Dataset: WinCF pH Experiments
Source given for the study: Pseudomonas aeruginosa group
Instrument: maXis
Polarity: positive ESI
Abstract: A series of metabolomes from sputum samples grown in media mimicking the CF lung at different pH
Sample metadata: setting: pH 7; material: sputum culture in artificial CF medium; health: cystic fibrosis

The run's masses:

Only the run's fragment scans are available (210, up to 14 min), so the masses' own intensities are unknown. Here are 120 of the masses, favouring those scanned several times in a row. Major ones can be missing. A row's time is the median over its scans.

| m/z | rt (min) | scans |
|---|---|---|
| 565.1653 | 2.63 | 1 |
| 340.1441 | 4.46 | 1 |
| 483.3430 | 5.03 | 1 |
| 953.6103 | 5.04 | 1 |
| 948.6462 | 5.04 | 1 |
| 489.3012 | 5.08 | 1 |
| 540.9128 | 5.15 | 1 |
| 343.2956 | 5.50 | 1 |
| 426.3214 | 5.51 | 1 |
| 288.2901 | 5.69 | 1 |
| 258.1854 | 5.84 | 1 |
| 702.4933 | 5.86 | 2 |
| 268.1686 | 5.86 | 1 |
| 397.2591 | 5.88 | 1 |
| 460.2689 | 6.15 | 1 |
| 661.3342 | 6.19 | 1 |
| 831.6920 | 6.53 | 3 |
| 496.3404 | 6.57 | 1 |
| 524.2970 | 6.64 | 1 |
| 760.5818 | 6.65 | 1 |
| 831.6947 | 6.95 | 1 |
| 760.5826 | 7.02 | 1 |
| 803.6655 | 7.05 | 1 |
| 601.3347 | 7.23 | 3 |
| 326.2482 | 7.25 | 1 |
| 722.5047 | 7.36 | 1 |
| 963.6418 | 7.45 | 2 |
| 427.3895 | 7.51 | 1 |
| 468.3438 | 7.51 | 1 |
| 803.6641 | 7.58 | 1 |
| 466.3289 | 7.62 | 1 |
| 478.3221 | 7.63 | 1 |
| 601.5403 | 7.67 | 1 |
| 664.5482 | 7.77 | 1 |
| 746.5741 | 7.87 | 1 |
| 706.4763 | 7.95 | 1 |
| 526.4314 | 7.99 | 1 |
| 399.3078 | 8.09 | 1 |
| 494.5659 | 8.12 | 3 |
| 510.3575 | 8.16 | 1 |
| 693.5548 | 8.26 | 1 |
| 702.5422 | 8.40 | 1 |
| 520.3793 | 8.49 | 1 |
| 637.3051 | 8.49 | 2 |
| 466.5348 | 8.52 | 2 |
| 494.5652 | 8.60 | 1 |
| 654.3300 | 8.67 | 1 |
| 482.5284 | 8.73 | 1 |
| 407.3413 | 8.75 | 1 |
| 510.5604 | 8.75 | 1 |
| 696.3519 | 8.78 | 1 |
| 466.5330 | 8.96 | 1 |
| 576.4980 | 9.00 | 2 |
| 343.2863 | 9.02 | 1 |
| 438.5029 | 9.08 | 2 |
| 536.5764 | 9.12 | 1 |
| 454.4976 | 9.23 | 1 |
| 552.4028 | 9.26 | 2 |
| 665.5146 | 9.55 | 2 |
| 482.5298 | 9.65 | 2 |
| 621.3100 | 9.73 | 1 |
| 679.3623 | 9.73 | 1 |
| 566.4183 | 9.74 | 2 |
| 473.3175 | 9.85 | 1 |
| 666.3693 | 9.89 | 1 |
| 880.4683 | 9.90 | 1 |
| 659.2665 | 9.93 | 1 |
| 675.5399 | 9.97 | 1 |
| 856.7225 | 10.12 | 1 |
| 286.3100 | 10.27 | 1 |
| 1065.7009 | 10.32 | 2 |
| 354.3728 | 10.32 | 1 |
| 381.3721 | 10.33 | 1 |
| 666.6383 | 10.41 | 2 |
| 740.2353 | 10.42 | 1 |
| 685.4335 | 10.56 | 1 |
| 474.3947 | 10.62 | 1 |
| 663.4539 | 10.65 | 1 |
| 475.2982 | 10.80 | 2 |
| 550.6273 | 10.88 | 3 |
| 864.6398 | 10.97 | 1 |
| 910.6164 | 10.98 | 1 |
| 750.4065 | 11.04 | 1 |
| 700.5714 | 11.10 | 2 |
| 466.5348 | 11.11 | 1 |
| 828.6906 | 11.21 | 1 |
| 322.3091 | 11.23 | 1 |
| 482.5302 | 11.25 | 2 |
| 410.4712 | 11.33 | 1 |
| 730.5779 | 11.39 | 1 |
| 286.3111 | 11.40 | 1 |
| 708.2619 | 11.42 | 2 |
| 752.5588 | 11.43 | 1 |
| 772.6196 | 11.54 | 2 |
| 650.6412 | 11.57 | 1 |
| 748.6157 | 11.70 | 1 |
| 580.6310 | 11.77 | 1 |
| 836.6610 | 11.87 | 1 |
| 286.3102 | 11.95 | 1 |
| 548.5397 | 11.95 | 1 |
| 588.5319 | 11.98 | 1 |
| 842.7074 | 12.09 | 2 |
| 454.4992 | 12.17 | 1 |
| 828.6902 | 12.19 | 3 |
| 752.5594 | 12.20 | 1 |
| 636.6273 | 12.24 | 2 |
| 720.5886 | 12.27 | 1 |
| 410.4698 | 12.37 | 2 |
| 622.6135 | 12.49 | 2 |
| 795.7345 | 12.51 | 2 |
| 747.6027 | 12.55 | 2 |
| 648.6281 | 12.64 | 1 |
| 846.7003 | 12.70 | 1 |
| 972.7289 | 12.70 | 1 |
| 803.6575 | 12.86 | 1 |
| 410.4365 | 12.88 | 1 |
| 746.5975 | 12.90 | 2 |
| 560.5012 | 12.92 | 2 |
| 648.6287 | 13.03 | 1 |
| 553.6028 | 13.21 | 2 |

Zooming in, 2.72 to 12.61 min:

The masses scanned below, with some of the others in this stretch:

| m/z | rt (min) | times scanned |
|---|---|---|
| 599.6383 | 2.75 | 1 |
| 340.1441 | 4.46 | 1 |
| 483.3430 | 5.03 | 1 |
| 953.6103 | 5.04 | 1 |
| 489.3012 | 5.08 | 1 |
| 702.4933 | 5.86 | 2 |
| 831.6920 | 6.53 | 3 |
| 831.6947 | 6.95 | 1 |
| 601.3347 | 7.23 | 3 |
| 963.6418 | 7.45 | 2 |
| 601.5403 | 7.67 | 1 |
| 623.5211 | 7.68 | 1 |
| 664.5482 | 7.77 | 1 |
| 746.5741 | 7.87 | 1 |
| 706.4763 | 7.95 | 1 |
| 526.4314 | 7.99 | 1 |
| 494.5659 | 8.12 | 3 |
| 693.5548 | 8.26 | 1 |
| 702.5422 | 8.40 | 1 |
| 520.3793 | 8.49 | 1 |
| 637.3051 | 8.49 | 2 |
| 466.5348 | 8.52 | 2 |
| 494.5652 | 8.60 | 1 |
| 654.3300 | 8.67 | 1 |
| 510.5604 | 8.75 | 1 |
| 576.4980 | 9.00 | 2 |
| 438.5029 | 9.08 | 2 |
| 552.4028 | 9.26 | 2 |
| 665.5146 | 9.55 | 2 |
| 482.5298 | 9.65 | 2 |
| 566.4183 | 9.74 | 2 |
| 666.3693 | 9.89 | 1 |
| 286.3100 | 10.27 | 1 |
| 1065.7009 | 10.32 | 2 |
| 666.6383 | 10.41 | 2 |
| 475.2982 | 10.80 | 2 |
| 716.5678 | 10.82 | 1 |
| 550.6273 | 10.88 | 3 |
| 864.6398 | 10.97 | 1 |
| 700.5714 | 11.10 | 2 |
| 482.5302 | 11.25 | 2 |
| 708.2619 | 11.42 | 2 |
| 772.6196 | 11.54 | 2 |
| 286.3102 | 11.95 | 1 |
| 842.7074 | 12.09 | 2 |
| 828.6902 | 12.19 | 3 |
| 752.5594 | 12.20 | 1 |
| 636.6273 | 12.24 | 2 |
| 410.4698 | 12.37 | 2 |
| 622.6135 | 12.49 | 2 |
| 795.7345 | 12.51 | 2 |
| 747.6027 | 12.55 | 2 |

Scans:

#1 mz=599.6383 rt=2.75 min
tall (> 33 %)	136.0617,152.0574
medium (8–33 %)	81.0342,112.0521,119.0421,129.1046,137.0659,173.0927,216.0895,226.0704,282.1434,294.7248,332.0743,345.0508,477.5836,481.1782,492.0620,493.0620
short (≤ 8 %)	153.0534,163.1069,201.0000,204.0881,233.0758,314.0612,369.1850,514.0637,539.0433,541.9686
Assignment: Low-mass fragments fit 163.1069 C6H15N2O3+, 81.0342 C5H5O+. No formula scored well. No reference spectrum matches.

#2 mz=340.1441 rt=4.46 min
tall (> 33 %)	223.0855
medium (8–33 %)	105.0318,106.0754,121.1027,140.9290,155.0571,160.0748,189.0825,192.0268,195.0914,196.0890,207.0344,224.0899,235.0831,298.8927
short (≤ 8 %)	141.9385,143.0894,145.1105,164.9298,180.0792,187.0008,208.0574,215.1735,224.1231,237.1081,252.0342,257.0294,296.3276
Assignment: Best ion formula, uncertain: C22H18N3O+.
Peaks: 223.0855 = C14H11N2O+ loss of C8H7N | 195.0914 = C13H11N2+ loss of C9H7NO | 160.0748 = C10H10NO+ loss of C12H8N2

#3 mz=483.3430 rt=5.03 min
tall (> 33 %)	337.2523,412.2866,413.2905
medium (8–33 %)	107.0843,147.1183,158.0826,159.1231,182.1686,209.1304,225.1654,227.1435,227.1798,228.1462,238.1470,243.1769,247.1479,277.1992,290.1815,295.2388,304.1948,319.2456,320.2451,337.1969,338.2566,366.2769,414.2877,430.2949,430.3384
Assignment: [M+NH4]+ of C26H43NO6; best candidate, uncertain: glycocholic acid, CC(CCC(=O)NCC(=O)O)C1CCC2C3C(O)CC4CC(O)CCC4(C)C3CC(O)C12C. Class: Steroids and steroid derivatives.
Chance of each structure for C26H43NO6 [M+NH4]+: glycocholic acid, CC(CCC(=O)NCC(=O)O)C1CCC2C3C(O)CC4CC(O)CCC4(C)C3CC(O)C12C, p=0.61 | CC(CCC(=O)NCC(=O)O)C1CCC2C3(O)CCC4CC(O)CCC4(C)C3CC(O)C12C, p=0.11 | CC(CCC(=O)NCC(=O)O)C1CCC2C3CC(O)C4CC(O)CCC4(C)C3CC(O)C12C, p=0.04 | glycohyocholic acid, CC(CCC(=O)NCC(=O)O)C1CCC2C3C(O)C(O)C4CC(O)CCC4(C)C3CCC12C, p=0.04 | something else, p=0.20
Peaks: 430.2949 = C26H40NO4+ loss of 2 H2O + NH3 | 414.2877 = C25H38N2O3+• | 412.2866 = C26H38NO3+ | 366.2769 = C25H36NO+ | 337.2523 = C24H33O+ | 320.2451 = C19H32N2O2+• | 319.2456 = C17H35O5+ loss of C9H12N2O | 295.2388 = C17H31N2O2+ loss of C9H16O4 | 277.1992 = C14H29O5+ | 247.1479 = C19H19+ | 238.1470 = C16H18N2+• | 227.1798 = C17H23+ | 227.1435 = C16H19O+ | 158.0826 = C10H10N2+•

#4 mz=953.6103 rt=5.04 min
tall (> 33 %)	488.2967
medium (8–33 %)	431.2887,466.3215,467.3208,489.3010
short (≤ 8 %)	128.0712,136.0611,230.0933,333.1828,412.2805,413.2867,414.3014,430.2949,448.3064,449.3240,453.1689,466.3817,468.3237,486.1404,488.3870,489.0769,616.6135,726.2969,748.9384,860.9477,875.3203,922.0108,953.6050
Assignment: Comes out with scan 3, and the two masses fit one molecule, C26H43NO6, as [M+NH4]+ there and [2M+Na]+ here. So this ion is probably C52H86N2NaO12+.
Peaks: 953.6050 = C52H86N2NaO12+ (precursor) | 414.3014 = C26H40NO3+ | 412.2805 = C24H39NNaO3+ | 230.0933 = C15H13NNa+ | 136.0611 = C4H10NO4+ | 128.0712 = C6H10NO2+

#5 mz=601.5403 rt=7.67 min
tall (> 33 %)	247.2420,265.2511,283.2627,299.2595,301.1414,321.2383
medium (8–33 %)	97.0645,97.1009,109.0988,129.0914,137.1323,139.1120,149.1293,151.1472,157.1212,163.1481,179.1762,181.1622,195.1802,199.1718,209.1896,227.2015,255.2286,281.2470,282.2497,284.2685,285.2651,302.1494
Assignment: The ion is C36H73O6+.
Peaks: 299.2595 = C18H35O3+ | 283.2627 = C18H35O2+ | 281.2470 = C18H33O2+ | 265.2511 = C18H33O+ | 247.2420 = C18H31+ | 227.2015 = C14H27O2+ | 209.1896 = C14H25O+ | 163.1481 = C12H19+ | 157.1212 = C9H17O2+ | 151.1472 = C11H19+ | 139.1120 = C9H15O+ | 137.1323 = C10H17+ | 129.0914 = C7H13O2+ | 97.1009 = C7H13+ | 97.0645 = C6H9O+

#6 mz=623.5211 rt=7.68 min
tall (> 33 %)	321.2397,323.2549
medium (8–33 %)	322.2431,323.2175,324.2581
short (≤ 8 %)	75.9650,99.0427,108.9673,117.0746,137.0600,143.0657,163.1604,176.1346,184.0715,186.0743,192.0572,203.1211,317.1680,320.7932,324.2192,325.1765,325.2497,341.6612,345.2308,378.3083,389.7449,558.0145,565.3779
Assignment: The ion is C36H72NaO6+.
Peaks: 323.2549 = C18H36NaO3+ | 323.2175 = C17H32NaO4+ | 321.2397 = C18H34NaO3+ | 137.0600 = C8H9O2+

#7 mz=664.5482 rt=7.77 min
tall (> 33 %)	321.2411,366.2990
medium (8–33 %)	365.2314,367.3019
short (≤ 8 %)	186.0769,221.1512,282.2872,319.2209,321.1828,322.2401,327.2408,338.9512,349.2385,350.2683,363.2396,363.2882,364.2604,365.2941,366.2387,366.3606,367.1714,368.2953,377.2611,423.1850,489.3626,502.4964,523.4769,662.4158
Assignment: Best ion formula, uncertain: C40H74NO6+. This scan alone may not settle the call.
Peaks: 502.4964 = C34H64NO+ loss of C6H10O5 | 366.2990 = C22H40NO3+ | 365.2314 = C21H33O5+ | 363.2882 = C23H39O3+ | 350.2683 = C21H36NO3+ | 349.2385 = C21H33O4+ | 321.2411 = C20H33O3+ | 321.1828 = C22H25O2+ | 186.0769 = C8H12NO4+

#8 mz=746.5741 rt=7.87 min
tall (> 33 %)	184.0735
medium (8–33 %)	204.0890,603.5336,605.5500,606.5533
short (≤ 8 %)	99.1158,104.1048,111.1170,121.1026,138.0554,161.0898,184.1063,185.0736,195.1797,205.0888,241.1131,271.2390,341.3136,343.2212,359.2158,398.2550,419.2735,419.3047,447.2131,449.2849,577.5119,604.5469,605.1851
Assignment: Best ion formula, uncertain: C41H81NO8P+. Class: Glycerophospholipids.
Peaks: 605.5500 = C39H73O4+ loss of C2H8NO4P | 603.5336 = C39H71O4+ | 111.1170 = C8H15+

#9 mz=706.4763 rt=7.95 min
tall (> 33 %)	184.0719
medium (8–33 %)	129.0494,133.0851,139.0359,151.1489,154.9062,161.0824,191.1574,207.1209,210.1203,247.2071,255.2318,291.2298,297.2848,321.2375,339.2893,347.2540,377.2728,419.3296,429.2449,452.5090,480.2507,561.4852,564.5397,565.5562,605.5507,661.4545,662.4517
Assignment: Mass differences fit CH3NO to 661.4545. Low-mass fragments fit 151.1489 C11H19+. No formula scored well. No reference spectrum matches.

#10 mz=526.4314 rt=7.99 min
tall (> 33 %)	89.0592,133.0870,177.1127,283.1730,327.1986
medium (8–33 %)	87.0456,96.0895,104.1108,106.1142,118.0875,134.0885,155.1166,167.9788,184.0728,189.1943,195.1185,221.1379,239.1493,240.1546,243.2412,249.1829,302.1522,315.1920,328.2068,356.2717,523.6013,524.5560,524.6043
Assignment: Best ion formula, uncertain: C27H60NO8+. The call may need more than this one scan.

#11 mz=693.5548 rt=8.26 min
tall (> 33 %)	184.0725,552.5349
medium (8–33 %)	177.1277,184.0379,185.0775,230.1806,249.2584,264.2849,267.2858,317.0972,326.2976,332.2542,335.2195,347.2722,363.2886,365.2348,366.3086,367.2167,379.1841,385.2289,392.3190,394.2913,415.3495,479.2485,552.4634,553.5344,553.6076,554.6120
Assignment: The ion is C37H78N2O7P+. Class: Organic phosphoric acids and derivatives. This scan alone may not settle the call.
Peaks: 552.5349 = C35H70NO3+ loss of C2H8NO4P | 363.2886 = C23H39O3+ | 249.2584 = C18H33+ | 177.1277 = C12H17O+

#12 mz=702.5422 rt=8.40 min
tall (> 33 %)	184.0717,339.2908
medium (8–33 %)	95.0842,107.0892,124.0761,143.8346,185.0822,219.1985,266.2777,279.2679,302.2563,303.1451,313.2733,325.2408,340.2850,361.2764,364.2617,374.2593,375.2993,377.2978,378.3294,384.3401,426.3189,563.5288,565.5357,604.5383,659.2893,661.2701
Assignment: Best ion formula, uncertain: C39H77NO7P+. Class: Glycerophospholipids.
Peaks: 604.5383 = C35H75NO4P+ loss of C4H2O3 | 375.2993 = C21H44O3P+ | 340.2850 = C20H38NO3+ | 339.2908 = C21H39O3+ | 313.2733 = C19H37O3+ | 279.2679 = C19H35O+ | 185.0822 = C12H11NO+• | 124.0761 = C7H10NO+

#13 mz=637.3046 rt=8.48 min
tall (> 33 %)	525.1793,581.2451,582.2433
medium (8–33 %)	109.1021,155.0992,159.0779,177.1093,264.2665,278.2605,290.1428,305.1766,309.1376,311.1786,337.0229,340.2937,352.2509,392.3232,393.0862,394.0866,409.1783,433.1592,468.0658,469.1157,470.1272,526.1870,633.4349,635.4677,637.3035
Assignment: Low-mass fragments fit 109.1021 C8H13+. No formula scored well. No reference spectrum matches.

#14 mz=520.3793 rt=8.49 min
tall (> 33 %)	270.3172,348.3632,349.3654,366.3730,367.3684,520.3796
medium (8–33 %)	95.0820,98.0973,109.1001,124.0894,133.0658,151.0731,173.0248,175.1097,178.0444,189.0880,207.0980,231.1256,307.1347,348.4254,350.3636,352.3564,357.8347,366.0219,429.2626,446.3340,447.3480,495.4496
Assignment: Best ion formula, uncertain: C27H55NO6P+. This scan alone may not settle the call.

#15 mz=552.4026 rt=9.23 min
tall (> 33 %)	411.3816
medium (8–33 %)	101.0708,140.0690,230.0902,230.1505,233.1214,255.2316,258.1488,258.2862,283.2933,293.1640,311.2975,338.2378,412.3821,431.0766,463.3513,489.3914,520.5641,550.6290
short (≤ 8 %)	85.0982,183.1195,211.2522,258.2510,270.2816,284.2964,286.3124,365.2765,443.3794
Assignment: Best ion formula, uncertain: C28H59NO7P+. Class: Glycerophospholipids.
Peaks: 463.3513 = C25H52O5P+ loss of C3H7NO2 | 411.3816 = C26H51O3+ loss of C2H8NO4P | 258.1488 = C16H20NO2+ | 255.2316 = C16H31O2+

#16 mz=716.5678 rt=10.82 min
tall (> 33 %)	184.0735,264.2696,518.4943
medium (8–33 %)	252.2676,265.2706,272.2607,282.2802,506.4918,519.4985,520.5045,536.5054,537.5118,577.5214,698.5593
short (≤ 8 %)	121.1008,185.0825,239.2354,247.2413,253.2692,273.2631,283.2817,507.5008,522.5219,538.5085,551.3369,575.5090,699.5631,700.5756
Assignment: [M+H]+ of C40H77NO9. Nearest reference: HexCer 34:1;O3; the fit is partial. Belongs to hexosylceramide.
Peaks: 506.4918 = C33H64NO2+ | 282.2802 = C18H36NO+ | 264.2696 = C18H34N+ | 252.2676 = C17H34N+

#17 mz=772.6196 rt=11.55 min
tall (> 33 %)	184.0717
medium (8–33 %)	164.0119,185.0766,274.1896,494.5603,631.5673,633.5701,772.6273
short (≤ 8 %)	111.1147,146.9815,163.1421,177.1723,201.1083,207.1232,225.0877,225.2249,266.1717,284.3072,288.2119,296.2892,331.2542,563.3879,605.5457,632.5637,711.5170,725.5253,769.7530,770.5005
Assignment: The ion is C44H87NO7P+.
Peaks: 772.6273 = C44H87NO7P+ (precursor) | 632.5637 = C40H74NO4+ | 631.5673 = C41H75O4+ | 605.5457 = C39H73O4+ loss of C5H14NO3P | 225.0877 = C8H18O5P+

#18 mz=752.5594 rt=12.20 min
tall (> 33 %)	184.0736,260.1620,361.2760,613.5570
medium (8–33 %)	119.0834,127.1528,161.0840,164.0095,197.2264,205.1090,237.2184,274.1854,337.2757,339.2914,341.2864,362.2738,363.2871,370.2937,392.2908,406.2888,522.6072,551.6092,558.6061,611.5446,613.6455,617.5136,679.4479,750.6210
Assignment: Best ion formula, uncertain: C43H79NO7P+. Class: Glycerophospholipids.
Peaks: 613.5570 = C41H73O3+ loss of C2H6NO4P | 392.2908 = C20H43NO4P+ | 370.2937 = C21H40NO4+ | 363.2871 = C23H39O3+ | 339.2914 = C24H37N+• | 205.1090 = C12H15NO2+• | 197.2264 = C14H29+ | 164.0095 = C4H7NO4P+ | 161.0840 = C10H11NO+•

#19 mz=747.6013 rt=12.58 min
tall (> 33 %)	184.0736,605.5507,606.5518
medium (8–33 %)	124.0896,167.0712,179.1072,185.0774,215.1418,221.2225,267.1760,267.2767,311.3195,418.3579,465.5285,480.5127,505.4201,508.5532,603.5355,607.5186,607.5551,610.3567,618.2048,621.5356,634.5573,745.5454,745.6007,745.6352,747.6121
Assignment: Tentatively the lipid SM 36:1;O3 (C41H83N2O7P, [M+H]+).
Peaks: 480.5127 = C32H66NO+ | 215.1418 = C15H19O+ | 179.1072 = C11H15O2+ | 167.0712 = C9H11O3+

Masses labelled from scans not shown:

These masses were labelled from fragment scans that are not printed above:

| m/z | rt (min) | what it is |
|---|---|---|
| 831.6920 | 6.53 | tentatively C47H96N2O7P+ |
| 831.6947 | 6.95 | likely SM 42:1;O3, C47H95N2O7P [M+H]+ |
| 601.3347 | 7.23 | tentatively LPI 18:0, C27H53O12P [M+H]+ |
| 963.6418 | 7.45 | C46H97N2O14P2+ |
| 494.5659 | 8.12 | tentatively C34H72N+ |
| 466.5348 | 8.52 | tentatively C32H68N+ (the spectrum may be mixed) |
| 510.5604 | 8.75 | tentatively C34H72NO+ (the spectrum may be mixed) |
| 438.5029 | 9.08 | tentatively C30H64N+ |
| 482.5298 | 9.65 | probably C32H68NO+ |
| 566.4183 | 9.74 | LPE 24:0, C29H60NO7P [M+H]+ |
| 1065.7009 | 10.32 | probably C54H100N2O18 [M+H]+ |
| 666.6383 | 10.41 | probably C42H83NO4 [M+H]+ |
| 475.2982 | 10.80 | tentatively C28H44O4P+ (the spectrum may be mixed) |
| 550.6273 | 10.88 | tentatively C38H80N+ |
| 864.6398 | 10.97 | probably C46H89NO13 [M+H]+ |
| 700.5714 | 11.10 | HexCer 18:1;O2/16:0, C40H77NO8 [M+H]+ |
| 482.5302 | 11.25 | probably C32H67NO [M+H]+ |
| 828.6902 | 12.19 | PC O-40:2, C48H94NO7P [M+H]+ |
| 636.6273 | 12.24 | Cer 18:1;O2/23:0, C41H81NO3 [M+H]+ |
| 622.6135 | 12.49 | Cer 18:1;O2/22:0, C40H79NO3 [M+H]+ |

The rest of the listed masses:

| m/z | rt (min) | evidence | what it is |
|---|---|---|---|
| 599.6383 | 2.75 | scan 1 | no label |
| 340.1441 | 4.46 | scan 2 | tentatively C22H18N3O+ |
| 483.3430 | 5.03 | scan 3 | tentatively glycocholic acid, C26H43NO6 [M+NH4]+ |
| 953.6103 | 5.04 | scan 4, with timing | probably [2M+Na]+ of the molecule that gives 483.3430 (tentatively glycocholic acid) |
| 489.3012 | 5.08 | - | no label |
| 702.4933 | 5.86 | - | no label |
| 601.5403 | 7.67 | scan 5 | C36H73O6+ |
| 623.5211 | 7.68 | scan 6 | C36H72NaO6+ |
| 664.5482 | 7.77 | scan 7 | tentatively C40H74NO6+ |
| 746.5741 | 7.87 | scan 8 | tentatively C41H81NO8P+ |
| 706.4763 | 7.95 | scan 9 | no label |
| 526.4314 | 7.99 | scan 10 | tentatively C27H60NO8+ |
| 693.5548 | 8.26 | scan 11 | probably C37H78N2O7P+ |
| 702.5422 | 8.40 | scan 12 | tentatively C39H77NO7P+ |
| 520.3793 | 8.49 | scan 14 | tentatively C27H55NO6P+ |
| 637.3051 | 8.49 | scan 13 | no label |
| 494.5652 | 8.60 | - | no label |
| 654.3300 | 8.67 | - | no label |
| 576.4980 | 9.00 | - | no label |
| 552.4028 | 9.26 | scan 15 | tentatively C28H59NO7P+ |
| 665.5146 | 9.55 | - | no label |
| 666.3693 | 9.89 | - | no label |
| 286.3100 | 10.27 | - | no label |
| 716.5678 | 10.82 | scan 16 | tentatively HexCer 34:1;O3 or an isomer, C40H77NO9 [M+H]+ |
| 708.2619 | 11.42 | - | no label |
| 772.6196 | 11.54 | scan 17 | C44H87NO7P+ |
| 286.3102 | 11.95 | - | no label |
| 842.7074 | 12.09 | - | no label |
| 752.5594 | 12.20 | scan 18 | tentatively C43H79NO7P+ |
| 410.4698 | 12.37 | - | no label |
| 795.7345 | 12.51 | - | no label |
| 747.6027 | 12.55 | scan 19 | tentatively SM 36:1;O3, C41H83N2O7P [M+H]+ |

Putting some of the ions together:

- At 5.03 min, 2 masses probably come from one molecule, tentatively glycocholic acid (C26H43NO6): 483.3430 [M+NH4]+ and 953.6103 [2M+Na]+.